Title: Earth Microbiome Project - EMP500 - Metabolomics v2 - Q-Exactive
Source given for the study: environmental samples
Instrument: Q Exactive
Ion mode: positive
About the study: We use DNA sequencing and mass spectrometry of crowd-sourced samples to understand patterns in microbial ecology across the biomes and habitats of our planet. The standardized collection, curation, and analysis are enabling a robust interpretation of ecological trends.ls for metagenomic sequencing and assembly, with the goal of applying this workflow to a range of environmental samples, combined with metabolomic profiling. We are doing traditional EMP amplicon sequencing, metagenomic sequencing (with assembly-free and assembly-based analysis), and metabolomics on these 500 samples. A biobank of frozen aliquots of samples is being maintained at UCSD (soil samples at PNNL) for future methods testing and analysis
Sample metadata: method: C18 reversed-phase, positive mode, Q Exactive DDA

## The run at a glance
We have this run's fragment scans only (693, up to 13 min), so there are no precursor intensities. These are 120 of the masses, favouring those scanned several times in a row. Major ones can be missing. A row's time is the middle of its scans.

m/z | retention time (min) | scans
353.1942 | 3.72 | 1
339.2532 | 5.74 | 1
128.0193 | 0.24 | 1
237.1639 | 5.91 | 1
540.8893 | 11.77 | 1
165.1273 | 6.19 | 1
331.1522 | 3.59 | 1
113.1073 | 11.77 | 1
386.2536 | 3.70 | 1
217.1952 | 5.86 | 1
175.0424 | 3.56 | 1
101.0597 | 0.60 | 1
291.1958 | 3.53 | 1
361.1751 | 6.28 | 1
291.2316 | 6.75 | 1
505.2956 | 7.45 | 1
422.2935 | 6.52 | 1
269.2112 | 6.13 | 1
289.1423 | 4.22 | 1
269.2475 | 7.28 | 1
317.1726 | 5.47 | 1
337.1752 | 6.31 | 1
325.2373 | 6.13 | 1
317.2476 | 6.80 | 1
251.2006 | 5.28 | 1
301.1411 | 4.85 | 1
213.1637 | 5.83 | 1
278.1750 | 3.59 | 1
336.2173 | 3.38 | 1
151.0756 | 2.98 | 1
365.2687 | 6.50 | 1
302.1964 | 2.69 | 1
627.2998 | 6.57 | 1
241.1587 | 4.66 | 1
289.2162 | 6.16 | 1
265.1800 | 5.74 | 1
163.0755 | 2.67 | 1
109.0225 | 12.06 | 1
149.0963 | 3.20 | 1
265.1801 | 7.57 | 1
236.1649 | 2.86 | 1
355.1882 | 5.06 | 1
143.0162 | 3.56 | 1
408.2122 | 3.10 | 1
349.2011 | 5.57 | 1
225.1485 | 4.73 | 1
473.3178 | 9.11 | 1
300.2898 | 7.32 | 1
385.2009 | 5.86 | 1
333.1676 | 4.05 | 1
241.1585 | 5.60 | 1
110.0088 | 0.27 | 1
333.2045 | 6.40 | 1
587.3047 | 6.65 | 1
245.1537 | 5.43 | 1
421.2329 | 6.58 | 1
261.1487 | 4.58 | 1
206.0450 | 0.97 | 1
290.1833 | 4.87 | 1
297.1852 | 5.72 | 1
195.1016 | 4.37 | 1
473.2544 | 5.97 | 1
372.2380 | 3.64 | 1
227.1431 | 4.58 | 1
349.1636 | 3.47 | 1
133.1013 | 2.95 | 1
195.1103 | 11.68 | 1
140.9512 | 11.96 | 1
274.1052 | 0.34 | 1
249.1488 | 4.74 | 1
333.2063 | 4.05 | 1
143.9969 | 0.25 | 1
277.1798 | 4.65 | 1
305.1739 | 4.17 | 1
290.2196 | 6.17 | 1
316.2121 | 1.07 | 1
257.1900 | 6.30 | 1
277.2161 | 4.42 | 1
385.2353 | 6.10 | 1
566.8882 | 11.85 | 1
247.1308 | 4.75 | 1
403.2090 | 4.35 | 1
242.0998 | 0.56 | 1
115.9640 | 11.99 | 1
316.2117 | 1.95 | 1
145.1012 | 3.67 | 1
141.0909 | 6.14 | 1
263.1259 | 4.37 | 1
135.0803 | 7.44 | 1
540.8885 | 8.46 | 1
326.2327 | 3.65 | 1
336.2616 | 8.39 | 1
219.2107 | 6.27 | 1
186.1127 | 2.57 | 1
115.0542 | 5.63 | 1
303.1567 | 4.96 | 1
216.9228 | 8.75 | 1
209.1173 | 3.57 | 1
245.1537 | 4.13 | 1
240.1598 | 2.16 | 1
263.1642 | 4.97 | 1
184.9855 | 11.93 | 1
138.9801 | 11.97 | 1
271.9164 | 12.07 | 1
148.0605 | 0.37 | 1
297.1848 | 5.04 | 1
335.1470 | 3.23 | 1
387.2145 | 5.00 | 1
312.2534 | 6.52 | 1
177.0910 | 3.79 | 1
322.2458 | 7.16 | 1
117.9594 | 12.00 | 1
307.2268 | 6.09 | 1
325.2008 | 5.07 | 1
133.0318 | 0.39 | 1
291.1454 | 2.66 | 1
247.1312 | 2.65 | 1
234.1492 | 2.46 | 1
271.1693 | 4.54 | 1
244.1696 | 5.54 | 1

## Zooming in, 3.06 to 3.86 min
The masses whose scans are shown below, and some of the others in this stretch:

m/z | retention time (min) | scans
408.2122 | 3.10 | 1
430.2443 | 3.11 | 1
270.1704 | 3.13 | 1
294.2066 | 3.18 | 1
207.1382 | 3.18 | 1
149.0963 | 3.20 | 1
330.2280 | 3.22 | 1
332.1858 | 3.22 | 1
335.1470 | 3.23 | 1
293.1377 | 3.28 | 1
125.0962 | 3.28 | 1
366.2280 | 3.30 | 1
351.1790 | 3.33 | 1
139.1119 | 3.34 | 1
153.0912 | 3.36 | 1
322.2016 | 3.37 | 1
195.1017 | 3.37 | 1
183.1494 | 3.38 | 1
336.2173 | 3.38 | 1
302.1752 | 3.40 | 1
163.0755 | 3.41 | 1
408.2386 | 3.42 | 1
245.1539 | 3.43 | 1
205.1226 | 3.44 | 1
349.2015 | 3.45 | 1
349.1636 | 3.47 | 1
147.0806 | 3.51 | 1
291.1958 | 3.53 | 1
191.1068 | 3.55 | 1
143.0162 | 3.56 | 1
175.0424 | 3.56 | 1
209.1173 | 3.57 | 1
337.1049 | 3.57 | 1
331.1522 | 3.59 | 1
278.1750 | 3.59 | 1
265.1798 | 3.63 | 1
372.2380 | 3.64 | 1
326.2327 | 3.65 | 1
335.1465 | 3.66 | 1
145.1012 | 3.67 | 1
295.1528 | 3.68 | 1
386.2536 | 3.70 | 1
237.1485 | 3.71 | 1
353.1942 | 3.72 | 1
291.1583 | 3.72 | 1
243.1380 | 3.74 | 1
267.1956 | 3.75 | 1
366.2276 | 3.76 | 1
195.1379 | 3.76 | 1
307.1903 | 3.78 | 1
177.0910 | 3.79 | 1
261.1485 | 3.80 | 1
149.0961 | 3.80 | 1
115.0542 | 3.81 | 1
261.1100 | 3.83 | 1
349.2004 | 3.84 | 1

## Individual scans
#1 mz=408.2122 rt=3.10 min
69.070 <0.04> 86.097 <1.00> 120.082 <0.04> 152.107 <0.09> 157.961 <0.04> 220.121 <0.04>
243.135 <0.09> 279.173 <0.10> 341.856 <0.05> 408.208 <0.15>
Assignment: Likely formula C20H29N3O6 ([M+H]+, ion C20H30N3O6+). Likely class: Carboxylic acids and derivatives.
Ranked candidates for C20H29N3O6 [M+H]+: CC(C)CC(NC(=O)CCC(N)C(=O)O)C(=O)NC(Cc1ccccc1)C(=O)O (in silico): 0.20 | CCC(C)C(NC(=O)CCC(N)C(=O)O)C(=O)NC(Cc1ccccc1)C(=O)O: 0.12 | other: 0.68
Peak assignments: 69.070 C5H9+ | 86.097 C5H12N+ | 152.107 C9H14NO+ | 243.135 C11H19N2O4+ (loss of C9H11NO2) | 279.173 C18H21N3+•

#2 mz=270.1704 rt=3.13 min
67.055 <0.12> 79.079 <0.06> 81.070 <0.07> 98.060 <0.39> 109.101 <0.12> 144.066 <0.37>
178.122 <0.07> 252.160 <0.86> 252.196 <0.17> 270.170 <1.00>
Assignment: Ion formula probably C14H24NO4+.
Peak assignments: 67.055 C5H7+ | 81.070 C6H9+ (loss of C8H15NO4) | 98.060 C5H8NO+ (loss of C9H16O3) | 109.101 C8H13+ (loss of C6H11NO4) | 144.066 C6H10NO3+ (loss of C8H14O) | 252.160 C14H22NO3+ (loss of H2O) | 270.170 precursor

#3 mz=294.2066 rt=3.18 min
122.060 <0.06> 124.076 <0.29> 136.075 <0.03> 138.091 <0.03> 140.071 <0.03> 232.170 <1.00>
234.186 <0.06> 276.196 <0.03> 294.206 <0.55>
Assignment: Composition C17H28NO3+; not identified further.
Peak assignments: 122.060 C7H8NO+ (loss of C10H20O2) | 124.076 C7H10NO+ (loss of C10H18O2) | 232.170 C15H22NO+ (loss of C2H6O2) | 234.186 C15H24NO+ (loss of C2H4O2) | 294.206 precursor

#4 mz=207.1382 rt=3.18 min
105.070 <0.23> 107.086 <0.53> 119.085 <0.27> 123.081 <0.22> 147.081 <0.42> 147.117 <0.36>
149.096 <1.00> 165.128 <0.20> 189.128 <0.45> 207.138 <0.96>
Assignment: Likely formula C13H18O2 ([M+H]+, ion C13H19O2+).
Peak assignments: 105.070 C8H9+ (loss of C5H10O2) | 107.086 C8H11+ (loss of C5H8O2) | 119.085 C9H11+ (loss of C4H8O2) | 123.081 C8H11O+ (loss of C5H8O) | 147.081 C10H11O+ (loss of C3H8O) | 147.117 C11H15+ (loss of C2H4O2) | 149.096 C10H13O+ (loss of C3H6O) | 165.128 C11H17O+ (loss of C2H2O) | 189.128 C13H17O+ (loss of H2O) | 207.138 precursor

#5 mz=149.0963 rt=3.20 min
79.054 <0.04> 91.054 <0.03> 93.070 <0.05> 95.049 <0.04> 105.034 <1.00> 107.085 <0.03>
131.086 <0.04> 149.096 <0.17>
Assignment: Composition C10H13O+; not identified further.
Peak assignments: 93.070 C7H9+ (loss of C3H4O) | 105.034 C7H5O+ (loss of C3H8) | 149.096 precursor

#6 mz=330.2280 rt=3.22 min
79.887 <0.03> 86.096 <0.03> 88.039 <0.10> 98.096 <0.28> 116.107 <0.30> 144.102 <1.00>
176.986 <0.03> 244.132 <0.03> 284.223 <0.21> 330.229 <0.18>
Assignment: Composition C17H32NO5+; not identified further.
Peak assignments: 88.039 C3H6NO2+ | 98.096 C6H12N+ | 116.107 C6H14NO+ | 144.102 C7H14NO2+ (loss of C10H18O3) | 284.223 C16H30NO3+ (loss of CH2O2) | 330.229 precursor

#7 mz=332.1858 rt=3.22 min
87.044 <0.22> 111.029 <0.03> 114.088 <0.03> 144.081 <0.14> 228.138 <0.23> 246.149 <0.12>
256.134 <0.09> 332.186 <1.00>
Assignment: Composition C19H26NO4+; not identified further.
Peak assignments: 87.044 C4H7O2+ | 144.081 C10H10N+ (loss of C9H16O4) | 228.138 C15H18NO+ (loss of C4H8O3) | 246.149 C15H20NO2+ (loss of C4H6O2) | 256.134 C16H18NO2+ (loss of C3H8O2) | 332.186 precursor

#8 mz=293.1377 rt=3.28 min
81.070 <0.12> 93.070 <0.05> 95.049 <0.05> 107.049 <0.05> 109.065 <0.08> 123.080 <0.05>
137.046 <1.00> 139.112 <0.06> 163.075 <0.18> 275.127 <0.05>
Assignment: Low-mass fragments fit 139.112 C9H15O+, 137.046 C5H5N4O+, 109.065 C7H9O+, 107.049 C7H7O+, 95.049 C6H7O+, 81.070 C6H9+.

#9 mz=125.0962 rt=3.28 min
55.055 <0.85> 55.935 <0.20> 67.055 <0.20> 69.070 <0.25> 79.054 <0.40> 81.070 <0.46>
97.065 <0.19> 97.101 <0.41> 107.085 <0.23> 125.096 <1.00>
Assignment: Likely formula C8H12O ([M+H]+, ion C8H13O+).
Peak assignments: 55.055 C4H7+ (loss of C4H6O) | 67.055 C5H7+ (loss of C3H6O) | 69.070 C5H9+ (loss of C3H4O) | 79.054 C6H7+ (loss of C2H6O) | 81.070 C6H9+ (loss of C2H4O) | 97.065 C6H9O+ (loss of C2H4) | 97.101 C7H13+ (loss of CO) | 107.085 C8H11+ (loss of H2O) | 125.096 precursor

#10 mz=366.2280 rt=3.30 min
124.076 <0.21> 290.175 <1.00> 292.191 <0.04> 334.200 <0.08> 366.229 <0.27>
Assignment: Ion formula probably C20H32NO5+.
Ranked candidates for C20H31NO5 [M+H]+: 2-methoxyethyl 4-(4-heptoxyanilino)-4-oxobutanoate, CCCCCCCOc1ccc(NC(=O)CCC(=O)OCCOC)cc1: 0.22 | CCN(CC)C(=O)C1=C(C)C2CCC(C)C3CCC4(C)OOC23C(O1)O4: 0.04 | other: 0.74
Peak assignments: 124.076 C7H10NO+ | 290.175 C17H24NO3+ (loss of C3H8O2) | 292.191 C17H26NO3+ (loss of C3H6O2) | 334.200 C19H28NO4+ (loss of CH4O) | 366.229 precursor

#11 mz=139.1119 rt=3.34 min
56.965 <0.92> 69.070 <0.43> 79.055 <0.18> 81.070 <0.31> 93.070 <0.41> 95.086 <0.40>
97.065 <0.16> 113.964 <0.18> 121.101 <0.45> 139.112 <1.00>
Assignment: Composition C9H15O+; not identified further.
Ranked candidates: Trans,cis-2,6-Nonadienal, CCC=CCCC=CC=O as [M+H]+: 0.10 | 4-Hydroxynonenal, CCCCCC(O)C=CC=O as [M+H-H2O]+: 0.05 | 2-prop-2-enylcyclohexan-1-one, C=CCC1CCCCC1=O as [M+H]+: 0.03 | other: 0.82
Peak assignments: 69.070 C5H9+ (loss of C4H6O) | 79.055 C6H7+ (loss of C3H8O) | 81.070 C6H9+ (loss of C3H6O) | 93.070 C7H9+ (loss of C2H6O) | 95.086 C7H11+ (loss of C2H4O) | 97.065 C6H9O+ (loss of C3H6) | 139.112 precursor

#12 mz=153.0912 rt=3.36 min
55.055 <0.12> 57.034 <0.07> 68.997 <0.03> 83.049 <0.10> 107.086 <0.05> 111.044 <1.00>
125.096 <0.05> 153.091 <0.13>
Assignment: Composition C9H13O2+; not identified further.
Peak assignments: 55.055 C4H7+ (loss of C5H6O2) | 57.034 C3H5O+ (loss of C6H8O) | 83.049 C5H7O+ (loss of C4H6O) | 107.086 C8H11+ (loss of CH2O2) | 111.044 C6H7O2+ (loss of C3H6) | 125.096 C8H13O+ (loss of CO) | 153.091 precursor

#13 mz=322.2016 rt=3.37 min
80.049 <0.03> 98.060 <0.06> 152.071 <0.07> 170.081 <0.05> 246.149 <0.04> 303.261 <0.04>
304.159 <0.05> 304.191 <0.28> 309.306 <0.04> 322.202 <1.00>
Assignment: Ion formula probably C18H28NO4+.
Peak assignments: 80.049 C5H6N+ | 98.060 C5H8NO+ | 152.071 C8H10NO2+ (loss of C10H18O2) | 170.081 C8H12NO3+ (loss of C10H16O) | 246.149 C15H20NO2+ (loss of C3H8O2) | 304.191 C18H26NO3+ (loss of H2O) | 322.202 precursor

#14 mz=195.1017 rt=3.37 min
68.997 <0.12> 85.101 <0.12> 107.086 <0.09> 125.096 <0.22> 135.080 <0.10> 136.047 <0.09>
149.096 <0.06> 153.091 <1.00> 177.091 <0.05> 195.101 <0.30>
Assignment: Composition C11H15O3+; not identified further.
Peak assignments: 68.997 C3HO2+ (loss of C8H14O) | 107.086 C8H11+ (loss of C3H4O3) | 125.096 C8H13O+ (loss of C3H2O2) | 135.080 C9H11O+ (loss of C2H4O2) | 149.096 C10H13O+ (loss of CH2O2) | 153.091 C9H13O2+ (loss of C2H2O) | 177.091 C11H13O2+ (loss of H2O) | 195.101 precursor

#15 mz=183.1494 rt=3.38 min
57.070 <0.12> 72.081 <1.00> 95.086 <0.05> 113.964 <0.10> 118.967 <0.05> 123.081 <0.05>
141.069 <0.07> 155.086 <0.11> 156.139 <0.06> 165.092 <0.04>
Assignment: Likely formula C10H18N2O ([M+H]+, ion C10H19N2O+).
Peak assignments: 57.070 C4H9+ (loss of C6H10N2O) | 72.081 C4H10N+ (loss of C6H9NO) | 95.086 C7H11+ (loss of C3H8N2O) | 123.081 C8H11O+ (loss of C2H8N2) | 156.139 C9H18NO+ (loss of HCN)

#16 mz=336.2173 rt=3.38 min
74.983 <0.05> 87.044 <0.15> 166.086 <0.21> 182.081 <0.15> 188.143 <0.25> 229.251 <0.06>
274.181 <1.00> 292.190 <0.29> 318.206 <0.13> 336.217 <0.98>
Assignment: Composition C19H30NO4+; not identified further.
Peak assignments: 87.044 C4H7O2+ | 166.086 C9H12NO2+ (loss of C10H18O2) | 182.081 C9H12NO3+ (loss of C10H18O) | 188.143 C13H18N+ (loss of C6H12O4) | 274.181 C17H24NO2+ (loss of C2H6O2) | 292.190 C17H26NO3+ (loss of C2H4O) | 318.206 C19H28NO3+ (loss of H2O) | 336.217 precursor

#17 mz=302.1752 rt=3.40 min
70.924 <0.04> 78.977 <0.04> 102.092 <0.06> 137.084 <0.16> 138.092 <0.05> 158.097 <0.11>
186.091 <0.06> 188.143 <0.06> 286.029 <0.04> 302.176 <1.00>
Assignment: Ion formula probably C18H24NO3+.
Peak assignments: 102.092 C5H12NO+ | 137.084 C8H11NO+• | 138.092 C8H12NO+ (loss of C10H12O2) | 158.097 C11H12N+ (loss of C7H12O3) | 186.091 C12H12NO+ (loss of C6H12O2) | 188.143 C13H18N+ (loss of C5H6O3) | 302.176 precursor

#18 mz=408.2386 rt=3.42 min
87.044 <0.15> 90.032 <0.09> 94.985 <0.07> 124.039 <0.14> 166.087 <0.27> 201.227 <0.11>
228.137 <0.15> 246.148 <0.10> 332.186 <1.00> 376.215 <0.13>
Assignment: Tentative formulas, best first: C22H34NO6+, score 0.62. If C22H34NO6+: peaks explained: 332.186 C19H26NO4+, 246.148 C15H20NO2+, 166.087 C9H12NO2+, 87.044 C4H7O2+.

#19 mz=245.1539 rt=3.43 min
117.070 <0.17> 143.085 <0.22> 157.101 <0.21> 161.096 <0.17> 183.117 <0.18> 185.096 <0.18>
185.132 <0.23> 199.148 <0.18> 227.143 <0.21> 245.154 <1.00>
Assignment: Composition C16H21O2+; not identified further.
Peak assignments: 117.070 C9H9+ (loss of C7H12O2) | 143.085 C11H11+ (loss of C5H10O2) | 157.101 C12H13+ (loss of C4H8O2) | 161.096 C11H13O+ (loss of C5H8O) | 183.117 C14H15+ (loss of C2H6O2) | 185.096 C13H13O+ (loss of C3H8O) | 185.132 C14H17+ (loss of C2H4O2) | 199.148 C15H19+ (loss of CH2O2) | 227.143 C16H19O+ (loss of H2O) | 245.154 precursor

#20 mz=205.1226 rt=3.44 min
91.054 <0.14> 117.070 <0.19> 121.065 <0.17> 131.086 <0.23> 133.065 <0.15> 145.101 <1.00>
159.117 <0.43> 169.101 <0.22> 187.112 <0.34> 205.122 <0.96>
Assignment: Composition C13H17O2+; not identified further.
Peak assignments: 91.054 C7H7+ (loss of C6H10O2) | 117.070 C9H9+ (loss of C4H8O2) | 121.065 C8H9O+ (loss of C5H8O) | 133.065 C9H9O+ (loss of C4H8O) | 159.117 C12H15+ (loss of CH2O2) | 169.101 C13H13+ (loss of 2 H2O) | 187.112 C13H15O+ (loss of H2O) | 205.122 precursor

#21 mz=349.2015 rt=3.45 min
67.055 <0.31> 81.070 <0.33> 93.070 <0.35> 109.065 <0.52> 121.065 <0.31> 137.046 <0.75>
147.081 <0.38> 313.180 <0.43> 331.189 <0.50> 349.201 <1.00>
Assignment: Likely formula C20H28O5 ([M+H]+, ion C20H29O5+).
Peak assignments: 67.055 C5H7+ | 81.070 C6H9+ | 93.070 C7H9+ | 109.065 C7H9O+ | 121.065 C8H9O+ | 147.081 C10H11O+ | 313.180 C20H25O3+ (loss of 2 H2O) | 331.189 C20H27O4+ (loss of H2O) | 349.201 precursor

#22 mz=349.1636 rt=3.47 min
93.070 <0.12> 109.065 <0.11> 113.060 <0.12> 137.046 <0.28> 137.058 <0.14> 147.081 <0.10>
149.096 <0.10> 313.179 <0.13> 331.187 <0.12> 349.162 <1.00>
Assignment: Low-mass fragments fit 149.096 C10H13O+, 137.046 C5H5N4O+, 113.060 C6H9O2+, 109.065 C7H9O+, 93.070 C7H9+.

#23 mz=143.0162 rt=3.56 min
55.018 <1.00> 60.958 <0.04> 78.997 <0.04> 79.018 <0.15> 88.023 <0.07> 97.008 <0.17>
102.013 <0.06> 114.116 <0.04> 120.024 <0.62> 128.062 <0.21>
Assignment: Likely formula C6H6O2S ([M+H]+, ion C6H7O2S+).
Ranked candidates for C6H6O2S [M+H]+: 6H-oxathiocin-5-one, O=C1C=CSOC=CC1: 0.20 | 2-(furan-2-ylsulfanyl)acetaldehyde, O=CCSc1ccco1: 0.04 | other: 0.76
Peak assignments: 55.018 C3H3O+ (loss of C3H4OS) | 79.018 C5H3O+ (loss of CH4OS)

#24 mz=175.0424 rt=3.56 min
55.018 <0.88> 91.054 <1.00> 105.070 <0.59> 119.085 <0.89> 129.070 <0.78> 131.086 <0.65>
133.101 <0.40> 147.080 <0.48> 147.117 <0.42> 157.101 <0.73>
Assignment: Low-mass fragments fit 55.018 C3H3O+.

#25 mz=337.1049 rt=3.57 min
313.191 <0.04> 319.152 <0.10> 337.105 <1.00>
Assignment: Composition C18H18NaO5+; not identified further. Another ion of the same compound would help confirm this.

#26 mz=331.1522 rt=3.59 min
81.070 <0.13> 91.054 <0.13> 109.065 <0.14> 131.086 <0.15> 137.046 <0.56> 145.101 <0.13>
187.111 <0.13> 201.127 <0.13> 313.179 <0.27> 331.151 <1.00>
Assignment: Ion formula probably C17H24NaO5+. Another ion of the same compound would help confirm this.
Peak assignments: 81.070 C6H9+ | 91.054 C7H7+ | 109.065 C7H9O+ | 187.111 C13H15O+ (loss of C4H9NaO4) | 201.127 C14H17O+ (loss of C3H7NaO4) | 331.151 precursor

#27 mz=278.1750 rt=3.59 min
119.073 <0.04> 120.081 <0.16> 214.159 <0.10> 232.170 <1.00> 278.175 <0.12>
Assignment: Likely formula C16H23NO3 ([M+H]+, ion C16H24NO3+). Likely class: Carboxylic acids and derivatives.
Ranked candidates for C16H23NO3 [M+H]+: CCCCCC(=O)CNC(Cc1ccccc1)C(=O)O (in silico): 0.18 | other: 0.82
Peak assignments: 120.081 C8H10N+ (loss of C8H14O3) | 214.159 C15H20N+ (loss of CH2O2 + H2O) | 232.170 C15H22NO+ (loss of CH2O2) | 278.175 precursor

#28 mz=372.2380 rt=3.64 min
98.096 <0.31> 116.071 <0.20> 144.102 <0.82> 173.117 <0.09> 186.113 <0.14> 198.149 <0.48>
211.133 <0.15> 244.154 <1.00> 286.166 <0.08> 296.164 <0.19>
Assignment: Ion formula probably C19H34NO6+.
Ranked candidates for C19H33NO6 [M+H]+: CCCCC(CCCC(C(=O)O)C(=O)O)COC(=O)C1CCN(C)CC1: 0.13 | other: 0.87
Peak assignments: 98.096 C6H12N+ | 116.071 C5H10NO2+ | 144.102 C7H14NO2+ | 173.117 C9H17O3+ (loss of C10H17NO3) | 186.113 C9H16NO3+ (loss of C10H18O3) | 198.149 C11H20NO2+ (loss of C8H14O4) | 211.133 C12H19O3+ (loss of C7H15NO3) | 244.154 C12H22NO4+ (loss of C7H12O2)

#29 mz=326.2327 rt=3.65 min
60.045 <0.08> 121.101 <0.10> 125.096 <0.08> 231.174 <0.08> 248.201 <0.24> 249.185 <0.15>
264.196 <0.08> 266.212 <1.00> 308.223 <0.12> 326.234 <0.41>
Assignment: Composition C18H32NO4+; not identified further.
Peak assignments: 60.045 C2H6NO+ | 125.096 C8H13O+ | 231.174 C16H23O+ | 248.201 C16H26NO+ (loss of C2H6O3) | 249.185 C16H25O2+ (loss of C2H7NO2) | 264.196 C16H26NO2+ (loss of C2H6O2) | 266.212 C16H28NO2+ (loss of C2H4O2) | 308.223 C18H30NO3+ (loss of H2O) | 326.234 precursor

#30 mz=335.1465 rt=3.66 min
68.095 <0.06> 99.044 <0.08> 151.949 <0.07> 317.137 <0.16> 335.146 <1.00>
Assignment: Composition C16H24NaO6+; not identified further.
Peak assignments: 99.044 C5H7O2+ | 317.137 C16H22NaO5+ (loss of H2O) | 335.146 precursor

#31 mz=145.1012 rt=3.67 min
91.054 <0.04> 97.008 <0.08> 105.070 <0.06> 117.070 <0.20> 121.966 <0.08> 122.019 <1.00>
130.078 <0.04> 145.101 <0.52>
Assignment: Composition C11H13+; not identified further. Much of the strong signal is not assigned to this ion.

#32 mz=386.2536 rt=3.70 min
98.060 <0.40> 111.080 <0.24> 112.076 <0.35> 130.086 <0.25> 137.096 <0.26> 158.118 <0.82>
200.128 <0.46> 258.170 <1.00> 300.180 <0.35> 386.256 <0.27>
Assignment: Likely formula C20H35NO6 ([M+H]+, ion C20H36NO6+).
Peak assignments: 98.060 C5H8NO+ | 111.080 C7H11O+ | 112.076 C6H10NO+ | 130.086 C6H12NO2+ | 137.096 C9H13O+ | 158.118 C8H16NO2+ | 200.128 C10H18NO3+ (loss of C10H18O3) | 258.170 C13H24NO4+ (loss of C7H12O2) | 300.180 C15H26NO5+ (loss of C5H10O) | 386.256 precursor

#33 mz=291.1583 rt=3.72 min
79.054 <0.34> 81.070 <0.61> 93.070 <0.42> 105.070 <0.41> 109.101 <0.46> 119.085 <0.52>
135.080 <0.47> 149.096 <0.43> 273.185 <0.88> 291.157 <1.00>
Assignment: Ion formula probably C17H23O4+. This scan alone may not settle the call.
Peak assignments: 79.054 C6H7+ | 81.070 C6H9+ | 93.070 C7H9+ (loss of C10H14O4) | 105.070 C8H9+ (loss of C9H14O4) | 109.101 C8H13+ (loss of C9H10O4) | 119.085 C9H11+ (loss of C8H12O4) | 135.080 C9H11O+ (loss of C8H12O3) | 149.096 C10H13O+ (loss of C7H10O3) | 291.157 precursor

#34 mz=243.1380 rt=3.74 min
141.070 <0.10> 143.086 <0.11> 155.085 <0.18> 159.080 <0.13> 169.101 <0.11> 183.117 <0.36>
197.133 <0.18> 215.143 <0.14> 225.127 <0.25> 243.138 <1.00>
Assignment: Composition C16H19O2+; not identified further.
Peak assignments: 141.070 C11H9+ (loss of C5H10O2) | 143.086 C11H11+ (loss of C5H8O2) | 155.085 C12H11+ (loss of C4H8O2) | 159.080 C11H11O+ (loss of C5H8O) | 169.101 C13H13+ (loss of C3H6O2) | 183.117 C14H15+ (loss of C2H4O2) | 197.133 C15H17+ (loss of CH2O2) | 215.143 C15H19O+ (loss of CO) | 225.127 C16H17O+ (loss of H2O) | 243.138 precursor

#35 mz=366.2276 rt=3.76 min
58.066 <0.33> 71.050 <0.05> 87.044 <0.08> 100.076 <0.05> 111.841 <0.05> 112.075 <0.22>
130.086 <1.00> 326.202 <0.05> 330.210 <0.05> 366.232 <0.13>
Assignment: Ion formula probably C20H32NO5+.
Ranked candidates for C20H31NO5 [M+H]+: CC1CCC=C2CC3OC(=O)C(CN(C)CC4OCCO4)C3C(O)C21C: 0.16 | CN(CC1OCCO1)CC1C(=O)OC2CC3(C)CCCC4(CO4)C3CC21: 0.15 | other: 0.69
Peak assignments: 58.066 C3H8N+ | 71.050 C4H7O+ | 87.044 C4H7O2+ | 100.076 C5H10NO+ | 112.075 C6H10NO+ | 130.086 C6H12NO2+

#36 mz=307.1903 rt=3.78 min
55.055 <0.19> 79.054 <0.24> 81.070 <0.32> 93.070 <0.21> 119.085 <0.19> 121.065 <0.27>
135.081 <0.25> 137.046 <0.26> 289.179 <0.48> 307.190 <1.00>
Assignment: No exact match. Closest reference: FA 18:3;O2 ([M+H-H2O]+ 293.2111), shifted by +13.9793 (+O -H2). That gives C18H27O4+. The link is tentative.
Peak assignments: 55.055 C4H7+ | 79.054 C6H7+ | 81.070 C6H9+ | 93.070 C7H9+ | 119.085 C9H11+ (loss of C9H16O4) | 121.065 C8H9O+ (loss of C10H18O3) | 135.081 C9H11O+ (loss of C9H16O3) | 289.179 C18H25O3+ (loss of H2O) | 307.190 precursor

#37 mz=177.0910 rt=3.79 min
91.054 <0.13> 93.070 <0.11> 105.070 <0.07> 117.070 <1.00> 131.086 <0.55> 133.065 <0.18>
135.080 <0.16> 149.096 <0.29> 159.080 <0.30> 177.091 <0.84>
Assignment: Composition C11H13O2+; not identified further.
Peak assignments: 91.054 C7H7+ (loss of C4H6O2) | 93.070 C7H9+ (loss of C4H4O2) | 105.070 C8H9+ (loss of C3H4O2) | 117.070 C9H9+ (loss of C2H4O2) | 133.065 C9H9O+ (loss of C2H4O) | 135.080 C9H11O+ (loss of C2H2O) | 149.096 C10H13O+ (loss of CO) | 159.080 C11H11O+ (loss of H2O) | 177.091 precursor

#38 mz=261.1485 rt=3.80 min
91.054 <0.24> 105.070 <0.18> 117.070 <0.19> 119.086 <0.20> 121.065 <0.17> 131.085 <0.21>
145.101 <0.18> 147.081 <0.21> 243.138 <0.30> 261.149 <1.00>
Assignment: Composition C16H21O3+; not identified further.
Peak assignments: 91.054 C7H7+ (loss of C9H14O3) | 105.070 C8H9+ (loss of C8H12O3) | 117.070 C9H9+ (loss of C7H12O3) | 119.086 C9H11+ (loss of C7H10O3) | 121.065 C8H9O+ (loss of C8H12O2) | 147.081 C10H11O+ (loss of C6H10O2) | 243.138 C16H19O2+ (loss of H2O) | 261.149 precursor

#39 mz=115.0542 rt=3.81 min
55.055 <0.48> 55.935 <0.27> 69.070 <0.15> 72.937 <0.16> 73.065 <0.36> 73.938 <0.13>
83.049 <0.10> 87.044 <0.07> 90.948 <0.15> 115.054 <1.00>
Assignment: Reads as inorganic or metal-containing ion. This scan alone may not settle the call.

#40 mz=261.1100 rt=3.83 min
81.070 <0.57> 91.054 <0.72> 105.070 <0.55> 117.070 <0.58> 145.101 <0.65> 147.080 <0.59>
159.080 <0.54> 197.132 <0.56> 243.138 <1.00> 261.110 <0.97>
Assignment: Composition C13H18NaO4+; not identified further. Another ion of the same compound would help confirm this.
Peak assignments: 81.070 C6H9+ (loss of C7H9NaO4) | 91.054 C7H7+ (loss of C6H11NaO4) | 105.070 C8H9+ (loss of C5H9NaO4) | 117.070 C9H9+ (loss of C4H9NaO4) | 147.080 C10H11O+ (loss of C3H7NaO3) | 159.080 C11H11O+ | 261.110 precursor

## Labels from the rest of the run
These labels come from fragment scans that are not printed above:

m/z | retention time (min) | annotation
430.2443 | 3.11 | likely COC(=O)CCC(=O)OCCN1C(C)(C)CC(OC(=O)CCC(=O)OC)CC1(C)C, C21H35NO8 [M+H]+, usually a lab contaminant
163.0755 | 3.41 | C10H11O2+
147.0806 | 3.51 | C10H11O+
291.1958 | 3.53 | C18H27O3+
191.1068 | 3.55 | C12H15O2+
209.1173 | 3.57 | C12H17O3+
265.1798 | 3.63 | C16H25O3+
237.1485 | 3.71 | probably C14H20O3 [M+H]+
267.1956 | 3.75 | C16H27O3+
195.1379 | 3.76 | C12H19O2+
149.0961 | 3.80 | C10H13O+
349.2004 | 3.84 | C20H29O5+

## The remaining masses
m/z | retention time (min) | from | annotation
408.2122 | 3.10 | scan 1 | probably C20H29N3O6 [M+H]+
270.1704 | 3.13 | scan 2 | tentatively C14H24NO4+
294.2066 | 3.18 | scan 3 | C17H28NO3+
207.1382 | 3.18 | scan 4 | probably C13H18O2 [M+H]+
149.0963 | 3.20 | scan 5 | C10H13O+
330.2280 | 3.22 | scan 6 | C17H32NO5+
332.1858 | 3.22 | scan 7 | C19H26NO4+
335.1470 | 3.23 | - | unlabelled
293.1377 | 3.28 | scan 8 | unlabelled
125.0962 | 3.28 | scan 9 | probably C8H12O [M+H]+
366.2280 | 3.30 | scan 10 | tentatively C20H32NO5+
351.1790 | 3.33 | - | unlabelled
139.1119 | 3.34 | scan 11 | C9H15O+
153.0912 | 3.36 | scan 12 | C9H13O2+
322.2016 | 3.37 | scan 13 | tentatively C18H28NO4+
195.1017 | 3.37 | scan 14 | C11H15O3+
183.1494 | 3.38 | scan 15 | probably C10H18N2O [M+H]+
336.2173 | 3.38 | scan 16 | C19H30NO4+
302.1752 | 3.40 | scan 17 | tentatively C18H24NO3+
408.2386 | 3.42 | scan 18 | unlabelled
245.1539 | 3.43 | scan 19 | C16H21O2+
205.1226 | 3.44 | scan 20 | C13H17O2+
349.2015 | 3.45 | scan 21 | probably C20H28O5 [M+H]+
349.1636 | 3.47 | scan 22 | unlabelled
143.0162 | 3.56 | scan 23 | probably C6H6O2S [M+H]+
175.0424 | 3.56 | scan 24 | unlabelled
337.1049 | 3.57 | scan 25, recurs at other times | probably C18H18NaO5+ (perhaps background, or a peak's tail)
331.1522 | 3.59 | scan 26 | tentatively C17H24NaO5+
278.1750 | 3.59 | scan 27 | probably C16H23NO3 [M+H]+
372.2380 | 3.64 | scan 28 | tentatively C19H34NO6+
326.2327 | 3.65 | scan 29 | C18H32NO4+
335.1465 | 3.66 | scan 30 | C16H24NaO6+
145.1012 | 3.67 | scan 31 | probably C11H13+ (the spectrum may be mixed)
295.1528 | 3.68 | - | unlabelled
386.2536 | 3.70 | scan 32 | probably C20H35NO6 [M+H]+
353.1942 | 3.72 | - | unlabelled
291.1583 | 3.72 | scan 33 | tentatively C17H23O4+
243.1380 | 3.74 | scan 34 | C16H19O2+
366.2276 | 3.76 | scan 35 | tentatively C20H32NO5+
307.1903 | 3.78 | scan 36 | C18H27O4+
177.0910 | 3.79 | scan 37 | C11H13O2+
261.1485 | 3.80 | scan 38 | C16H21O3+
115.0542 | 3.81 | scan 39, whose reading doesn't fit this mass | unlabelled
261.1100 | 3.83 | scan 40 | probably C13H18NaO4+